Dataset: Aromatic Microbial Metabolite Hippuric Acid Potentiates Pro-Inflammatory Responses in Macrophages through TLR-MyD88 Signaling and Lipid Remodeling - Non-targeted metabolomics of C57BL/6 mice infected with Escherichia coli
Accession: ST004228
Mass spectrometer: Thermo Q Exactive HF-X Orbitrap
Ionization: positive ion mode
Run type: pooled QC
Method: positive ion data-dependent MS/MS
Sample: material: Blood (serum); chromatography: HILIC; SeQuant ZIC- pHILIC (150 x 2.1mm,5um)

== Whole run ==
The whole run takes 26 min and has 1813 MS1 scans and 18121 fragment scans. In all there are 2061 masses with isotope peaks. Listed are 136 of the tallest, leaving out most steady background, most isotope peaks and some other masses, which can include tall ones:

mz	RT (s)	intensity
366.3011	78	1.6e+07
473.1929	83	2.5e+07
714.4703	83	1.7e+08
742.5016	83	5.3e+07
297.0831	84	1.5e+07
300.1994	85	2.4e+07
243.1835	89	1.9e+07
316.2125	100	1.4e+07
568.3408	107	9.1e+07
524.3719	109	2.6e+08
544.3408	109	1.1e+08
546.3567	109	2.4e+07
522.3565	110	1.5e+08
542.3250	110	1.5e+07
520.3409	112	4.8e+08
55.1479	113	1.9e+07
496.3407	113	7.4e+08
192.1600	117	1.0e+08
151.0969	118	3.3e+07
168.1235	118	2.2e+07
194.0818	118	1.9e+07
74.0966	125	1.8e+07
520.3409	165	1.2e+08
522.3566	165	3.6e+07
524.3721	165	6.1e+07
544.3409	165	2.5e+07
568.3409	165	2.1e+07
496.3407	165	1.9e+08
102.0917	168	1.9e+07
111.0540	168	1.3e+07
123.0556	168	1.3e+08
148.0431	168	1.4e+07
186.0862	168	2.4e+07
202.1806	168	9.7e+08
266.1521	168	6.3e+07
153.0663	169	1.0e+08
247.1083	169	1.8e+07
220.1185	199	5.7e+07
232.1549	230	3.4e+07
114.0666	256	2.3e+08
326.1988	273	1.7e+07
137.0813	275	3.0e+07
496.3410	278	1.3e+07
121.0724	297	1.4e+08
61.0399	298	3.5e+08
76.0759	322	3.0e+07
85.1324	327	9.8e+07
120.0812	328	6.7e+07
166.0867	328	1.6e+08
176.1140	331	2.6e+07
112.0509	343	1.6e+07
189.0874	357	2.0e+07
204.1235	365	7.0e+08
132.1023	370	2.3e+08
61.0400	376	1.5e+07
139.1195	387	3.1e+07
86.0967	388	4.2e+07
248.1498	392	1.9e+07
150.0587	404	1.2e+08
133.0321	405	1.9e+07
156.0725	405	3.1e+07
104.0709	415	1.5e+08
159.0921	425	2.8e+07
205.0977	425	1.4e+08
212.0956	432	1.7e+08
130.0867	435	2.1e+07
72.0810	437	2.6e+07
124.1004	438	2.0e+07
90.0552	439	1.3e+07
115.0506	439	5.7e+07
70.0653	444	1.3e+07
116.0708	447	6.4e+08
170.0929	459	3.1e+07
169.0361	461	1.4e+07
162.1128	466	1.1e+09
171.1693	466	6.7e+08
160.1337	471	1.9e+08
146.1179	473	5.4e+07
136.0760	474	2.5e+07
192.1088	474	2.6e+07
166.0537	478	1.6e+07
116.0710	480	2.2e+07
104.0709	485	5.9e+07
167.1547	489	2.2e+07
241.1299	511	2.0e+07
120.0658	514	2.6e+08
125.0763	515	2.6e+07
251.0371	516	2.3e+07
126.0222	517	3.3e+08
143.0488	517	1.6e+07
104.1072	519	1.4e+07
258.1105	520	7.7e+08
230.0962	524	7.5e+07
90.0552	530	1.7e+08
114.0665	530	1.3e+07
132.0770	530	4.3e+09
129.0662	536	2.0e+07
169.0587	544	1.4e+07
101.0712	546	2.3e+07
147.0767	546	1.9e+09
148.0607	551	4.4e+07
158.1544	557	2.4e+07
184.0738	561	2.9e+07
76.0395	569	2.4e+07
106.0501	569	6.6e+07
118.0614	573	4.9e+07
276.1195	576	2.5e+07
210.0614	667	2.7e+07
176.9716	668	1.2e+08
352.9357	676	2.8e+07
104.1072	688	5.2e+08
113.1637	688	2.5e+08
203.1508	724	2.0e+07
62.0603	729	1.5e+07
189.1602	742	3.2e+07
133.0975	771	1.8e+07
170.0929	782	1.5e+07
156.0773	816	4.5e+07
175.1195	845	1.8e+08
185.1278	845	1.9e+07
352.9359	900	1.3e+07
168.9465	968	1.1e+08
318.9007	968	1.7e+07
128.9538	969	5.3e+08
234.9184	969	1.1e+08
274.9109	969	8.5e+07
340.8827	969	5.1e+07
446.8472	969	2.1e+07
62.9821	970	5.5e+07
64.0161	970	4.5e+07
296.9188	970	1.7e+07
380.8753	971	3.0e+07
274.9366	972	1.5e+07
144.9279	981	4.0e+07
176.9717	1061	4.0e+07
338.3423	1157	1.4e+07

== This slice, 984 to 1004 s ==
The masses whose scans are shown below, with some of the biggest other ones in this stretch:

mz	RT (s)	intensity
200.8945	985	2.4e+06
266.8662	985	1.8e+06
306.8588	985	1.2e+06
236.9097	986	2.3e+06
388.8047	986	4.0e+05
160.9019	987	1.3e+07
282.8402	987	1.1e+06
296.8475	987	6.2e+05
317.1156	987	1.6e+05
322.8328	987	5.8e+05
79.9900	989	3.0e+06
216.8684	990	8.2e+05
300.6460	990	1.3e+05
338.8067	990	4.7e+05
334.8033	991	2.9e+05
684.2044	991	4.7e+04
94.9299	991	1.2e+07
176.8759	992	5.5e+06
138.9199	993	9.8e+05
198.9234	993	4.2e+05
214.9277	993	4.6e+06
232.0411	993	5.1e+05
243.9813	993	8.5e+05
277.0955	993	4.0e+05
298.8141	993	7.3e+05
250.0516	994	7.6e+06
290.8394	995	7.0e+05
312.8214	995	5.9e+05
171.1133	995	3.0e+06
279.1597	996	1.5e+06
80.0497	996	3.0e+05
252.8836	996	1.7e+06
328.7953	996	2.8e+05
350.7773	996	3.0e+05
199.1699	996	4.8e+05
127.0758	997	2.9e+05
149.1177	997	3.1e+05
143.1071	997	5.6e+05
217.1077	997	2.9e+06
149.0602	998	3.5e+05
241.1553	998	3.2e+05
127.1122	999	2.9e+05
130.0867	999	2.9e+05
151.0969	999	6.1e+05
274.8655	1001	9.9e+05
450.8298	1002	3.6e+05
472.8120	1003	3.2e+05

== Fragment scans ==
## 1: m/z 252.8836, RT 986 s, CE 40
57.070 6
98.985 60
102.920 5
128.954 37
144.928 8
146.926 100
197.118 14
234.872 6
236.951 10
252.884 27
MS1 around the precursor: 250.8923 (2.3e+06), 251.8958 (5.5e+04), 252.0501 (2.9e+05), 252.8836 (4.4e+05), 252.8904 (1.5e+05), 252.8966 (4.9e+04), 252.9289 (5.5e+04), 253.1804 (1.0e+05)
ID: Reads as inorganic or metal-containing ion.

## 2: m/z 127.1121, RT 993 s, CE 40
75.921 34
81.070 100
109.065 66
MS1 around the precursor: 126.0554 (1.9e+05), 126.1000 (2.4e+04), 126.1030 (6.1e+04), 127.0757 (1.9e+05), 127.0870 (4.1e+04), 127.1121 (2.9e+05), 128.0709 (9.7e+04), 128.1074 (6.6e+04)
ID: The ion is C8H15O+.
Possible structures for C8H14O [M+H]+ (probability): 5-ethoxy-3-methylpenta-1,3-diene, C=CC(C)=CCOCC, p=0.06; 1-cyclobutyl-2-methylprop-2-en-1-ol, C=C(C)C(O)C1CCC1, p=0.04; 1-ethoxy-2-methylidenecyclopentane, C=C1CCCC1OCC, p=0.04; other, p=0.86
Annotated peaks: m/z 81.070 C6H9+ (loss of C2H6O)

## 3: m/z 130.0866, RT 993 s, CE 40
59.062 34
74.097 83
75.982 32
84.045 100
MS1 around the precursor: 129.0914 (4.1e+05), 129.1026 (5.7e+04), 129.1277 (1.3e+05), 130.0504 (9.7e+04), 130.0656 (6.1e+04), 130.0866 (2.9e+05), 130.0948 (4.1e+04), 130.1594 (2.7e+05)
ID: The ion is C6H12NO2+.
Annotated peaks: m/z 74.097 C4H12N+ (loss of C2O2); m/z 84.045 C4H6NO+ (loss of C2H6O)

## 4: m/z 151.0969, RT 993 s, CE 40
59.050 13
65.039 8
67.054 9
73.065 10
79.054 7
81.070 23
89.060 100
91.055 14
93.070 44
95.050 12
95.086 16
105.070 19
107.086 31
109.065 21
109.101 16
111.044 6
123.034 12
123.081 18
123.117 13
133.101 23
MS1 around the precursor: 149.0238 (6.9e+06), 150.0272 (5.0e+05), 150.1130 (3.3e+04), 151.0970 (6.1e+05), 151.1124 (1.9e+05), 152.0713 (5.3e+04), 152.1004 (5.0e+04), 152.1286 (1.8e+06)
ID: Tentatively Triethylene glycol, OCCOCCOCCO or a related isomer (C6H14O4, [M+H]+).

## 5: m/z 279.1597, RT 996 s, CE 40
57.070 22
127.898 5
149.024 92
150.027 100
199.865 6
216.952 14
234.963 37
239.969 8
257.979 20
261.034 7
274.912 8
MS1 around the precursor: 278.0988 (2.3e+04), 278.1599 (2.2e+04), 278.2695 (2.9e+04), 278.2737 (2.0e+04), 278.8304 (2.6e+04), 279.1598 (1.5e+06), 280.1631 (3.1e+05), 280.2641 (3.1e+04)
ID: Likely formula C16H22O4 ([M+H]+, ion C16H23O4+). Some main peaks are unassigned, so the spectrum may be mixed.

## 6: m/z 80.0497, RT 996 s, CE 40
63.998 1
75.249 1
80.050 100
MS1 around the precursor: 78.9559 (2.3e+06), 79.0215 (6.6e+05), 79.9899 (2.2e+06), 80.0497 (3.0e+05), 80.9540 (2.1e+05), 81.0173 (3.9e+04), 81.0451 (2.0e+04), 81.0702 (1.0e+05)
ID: The ion is C5H6N+. A better scan would help confirm this. The spectrum may be mixed.

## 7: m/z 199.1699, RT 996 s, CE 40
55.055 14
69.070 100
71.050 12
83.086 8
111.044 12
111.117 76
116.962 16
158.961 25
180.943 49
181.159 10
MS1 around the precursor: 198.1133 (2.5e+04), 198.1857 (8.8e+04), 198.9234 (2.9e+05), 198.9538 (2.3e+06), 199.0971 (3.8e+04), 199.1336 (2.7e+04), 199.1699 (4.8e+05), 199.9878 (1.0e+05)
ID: The ion is C12H23O2+.
Annotated peaks: m/z 55.055 C4H7+ (loss of C8H16O2); m/z 69.070 C5H9+ (loss of C7H14O2); m/z 71.050 C4H7O+ (loss of C8H16O); m/z 83.086 C6H11+ (loss of C6H12O2); m/z 111.117 C8H15+ (loss of C4H8O2); m/z 181.159 C12H21O+ (loss of H2O)

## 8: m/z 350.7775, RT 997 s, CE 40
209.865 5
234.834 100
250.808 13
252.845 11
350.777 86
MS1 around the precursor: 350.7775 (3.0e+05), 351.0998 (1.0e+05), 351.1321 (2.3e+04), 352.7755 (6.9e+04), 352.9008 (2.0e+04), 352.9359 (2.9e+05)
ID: Reads as inorganic or metal-containing ion.

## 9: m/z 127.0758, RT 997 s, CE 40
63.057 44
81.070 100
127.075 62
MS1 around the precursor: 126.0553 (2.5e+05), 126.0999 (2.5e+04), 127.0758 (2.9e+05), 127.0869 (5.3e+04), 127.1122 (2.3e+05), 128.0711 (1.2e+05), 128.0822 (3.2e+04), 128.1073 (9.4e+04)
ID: Ion formula probably C7H11O2+. May be an in-source fragment. The spectrum may be mixed.
Annotated peaks: m/z 81.070 C6H9+ (loss of CH2O2); m/z 127.075 precursor

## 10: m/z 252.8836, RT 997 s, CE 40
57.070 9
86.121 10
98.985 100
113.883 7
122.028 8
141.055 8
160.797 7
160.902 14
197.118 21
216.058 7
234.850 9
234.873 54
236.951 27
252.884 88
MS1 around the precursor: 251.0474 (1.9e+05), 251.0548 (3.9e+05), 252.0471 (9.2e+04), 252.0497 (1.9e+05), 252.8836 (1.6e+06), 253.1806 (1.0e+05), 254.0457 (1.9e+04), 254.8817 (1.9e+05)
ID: Reads as inorganic or metal-containing ion.

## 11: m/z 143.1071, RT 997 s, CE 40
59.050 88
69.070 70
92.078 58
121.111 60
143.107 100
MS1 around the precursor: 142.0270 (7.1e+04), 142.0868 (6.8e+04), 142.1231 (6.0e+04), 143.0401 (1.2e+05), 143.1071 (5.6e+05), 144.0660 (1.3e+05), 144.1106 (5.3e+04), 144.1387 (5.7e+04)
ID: The ion is C8H15O2+.
Possible structures (probability): 2,4-dimethylhex-4-enoic acid, CC=C(C)CC(C)C(=O)O as [M+H]+, p=0.14; Ethyl 2-hydroxy-3-methylpentanoate, CCOC(=O)C(O)C(C)CC as [M+H-H2O]+, p=0.07; 3-Hydroxyvalproic acid, CCCC(C(=O)O)C(O)CC as [M+H-H2O]+, p=0.06; other, p=0.73
Annotated peaks: m/z 59.050 C3H7O+ (loss of C5H8O); m/z 69.070 C5H9+ (loss of C3H6O2); m/z 143.107 precursor

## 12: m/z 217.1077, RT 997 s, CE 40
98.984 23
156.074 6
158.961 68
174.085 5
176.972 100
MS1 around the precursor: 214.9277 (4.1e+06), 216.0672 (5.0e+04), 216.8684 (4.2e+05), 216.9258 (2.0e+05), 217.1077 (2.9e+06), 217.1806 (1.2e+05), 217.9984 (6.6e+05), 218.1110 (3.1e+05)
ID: The ion is C10H17O5+. This ion alone may not settle the call. Some main peaks are unassigned, so the spectrum may be mixed.

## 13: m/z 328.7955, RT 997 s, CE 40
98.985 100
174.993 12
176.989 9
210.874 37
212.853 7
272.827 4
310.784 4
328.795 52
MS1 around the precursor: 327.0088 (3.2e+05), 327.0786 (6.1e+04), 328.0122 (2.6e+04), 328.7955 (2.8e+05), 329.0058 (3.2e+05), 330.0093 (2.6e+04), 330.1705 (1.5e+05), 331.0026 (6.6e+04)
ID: Reads as inorganic or metal-containing ion. The spectrum may be mixed.

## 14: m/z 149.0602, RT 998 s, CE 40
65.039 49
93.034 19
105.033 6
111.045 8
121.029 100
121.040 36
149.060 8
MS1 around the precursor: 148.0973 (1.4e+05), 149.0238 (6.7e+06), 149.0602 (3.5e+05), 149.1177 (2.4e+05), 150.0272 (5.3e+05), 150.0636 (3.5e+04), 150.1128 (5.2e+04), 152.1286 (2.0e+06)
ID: The ion is C9H9O2+.
Possible structures for C9H10O3 [M+H-H2O]+ (probability): Ethyl salicylate, CCOC(=O)c1ccccc1O, p=0.23; 2-Ethoxybenzoic acid, CCOc1ccccc1C(=O)O, p=0.03; other, p=0.74
Annotated peaks: m/z 65.039 C5H5+ (loss of C4H4O2); m/z 93.034 C6H5O+ (loss of C3H4O); m/z 105.033 C7H5O+ (loss of C2H4O); m/z 111.045 C6H7O2+ (loss of C3H2); m/z 121.029 C7H5O2+ (loss of C2H4); m/z 149.060 precursor

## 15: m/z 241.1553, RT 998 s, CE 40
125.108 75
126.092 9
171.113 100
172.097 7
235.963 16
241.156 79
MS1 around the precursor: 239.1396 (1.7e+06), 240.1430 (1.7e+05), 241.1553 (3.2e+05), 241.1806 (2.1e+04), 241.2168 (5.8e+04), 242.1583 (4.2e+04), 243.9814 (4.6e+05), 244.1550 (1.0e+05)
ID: The ion is C12H21N2O3+. Class: Carboxylic acids and derivatives.
Annotated peaks: m/z 125.108 C7H13N2+ (loss of C5H8O3); m/z 126.092 C7H12NO+ (loss of C5H9NO2); m/z 171.113 C8H15N2O2+ (loss of C4H6O); m/z 172.097 C8H14NO3+ (loss of C4H7N); m/z 241.156 precursor

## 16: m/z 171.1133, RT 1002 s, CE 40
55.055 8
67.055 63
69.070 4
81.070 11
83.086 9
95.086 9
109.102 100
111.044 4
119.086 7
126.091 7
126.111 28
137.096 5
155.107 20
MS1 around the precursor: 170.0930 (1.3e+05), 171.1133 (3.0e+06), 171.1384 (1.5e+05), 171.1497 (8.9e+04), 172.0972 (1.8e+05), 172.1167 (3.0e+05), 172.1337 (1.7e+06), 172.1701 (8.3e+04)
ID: The ion is C8H15N2O2+.

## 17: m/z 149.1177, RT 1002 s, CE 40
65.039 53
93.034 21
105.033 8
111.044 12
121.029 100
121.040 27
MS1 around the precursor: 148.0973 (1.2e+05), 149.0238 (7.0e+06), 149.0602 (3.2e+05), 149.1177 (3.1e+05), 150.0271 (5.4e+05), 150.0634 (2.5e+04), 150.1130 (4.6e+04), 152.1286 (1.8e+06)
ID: Ion formula probably C7H17O3+. The spectrum may be mixed.

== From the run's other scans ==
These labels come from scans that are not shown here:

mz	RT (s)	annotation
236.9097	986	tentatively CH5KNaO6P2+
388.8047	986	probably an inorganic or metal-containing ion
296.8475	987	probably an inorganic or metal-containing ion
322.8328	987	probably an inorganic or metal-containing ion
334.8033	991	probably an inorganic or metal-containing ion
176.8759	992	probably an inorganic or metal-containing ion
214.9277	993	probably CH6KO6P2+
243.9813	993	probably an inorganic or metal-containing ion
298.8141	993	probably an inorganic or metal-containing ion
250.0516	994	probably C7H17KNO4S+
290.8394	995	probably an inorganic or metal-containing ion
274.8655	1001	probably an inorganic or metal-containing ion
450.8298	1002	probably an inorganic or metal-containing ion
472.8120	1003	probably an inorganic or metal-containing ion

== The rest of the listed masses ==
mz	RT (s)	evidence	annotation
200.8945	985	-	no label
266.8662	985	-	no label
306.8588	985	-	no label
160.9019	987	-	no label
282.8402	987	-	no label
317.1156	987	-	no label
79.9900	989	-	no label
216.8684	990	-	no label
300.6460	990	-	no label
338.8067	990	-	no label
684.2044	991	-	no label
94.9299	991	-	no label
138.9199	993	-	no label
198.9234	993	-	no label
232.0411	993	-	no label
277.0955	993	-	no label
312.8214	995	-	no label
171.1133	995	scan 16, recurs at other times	probably C8H15N2O2+ (perhaps background, or a peak's tail)
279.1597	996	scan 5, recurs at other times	probably C16H22O4 [M+H]+ (the spectrum may be mixed) (perhaps background, or a peak's tail)
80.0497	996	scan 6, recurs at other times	probably C5H6N+ (the spectrum may be mixed) (perhaps background, or a peak's tail)
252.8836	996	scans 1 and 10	probably an inorganic or metal-containing ion
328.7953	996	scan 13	probably an inorganic or metal-containing ion
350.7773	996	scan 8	probably an inorganic or metal-containing ion
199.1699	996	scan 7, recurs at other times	C12H23O2+ (perhaps background, or a peak's tail)
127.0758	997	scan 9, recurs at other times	tentatively C7H11O2+ (the spectrum may be mixed) (perhaps background, or a peak's tail)
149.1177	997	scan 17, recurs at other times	tentatively C7H17O3+ (the spectrum may be mixed) (perhaps background, or a peak's tail)
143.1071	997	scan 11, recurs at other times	C8H15O2+ (perhaps background, or a peak's tail)
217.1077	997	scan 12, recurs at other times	probably C10H17O5+ (the spectrum may be mixed) (perhaps background, or a peak's tail)
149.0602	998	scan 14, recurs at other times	C9H9O2+ (perhaps background, or a peak's tail)
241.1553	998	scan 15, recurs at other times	C12H21N2O3+ (perhaps background, or a peak's tail)
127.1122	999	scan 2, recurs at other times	C8H15O+ (perhaps background, or a peak's tail)
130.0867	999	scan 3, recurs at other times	C6H12NO2+ (perhaps background, or a peak's tail)
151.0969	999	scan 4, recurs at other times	tentatively Triethylene glycol or an isomer, C6H14O4 [M+H]+, usually a lab contaminant (perhaps background, or a peak's tail)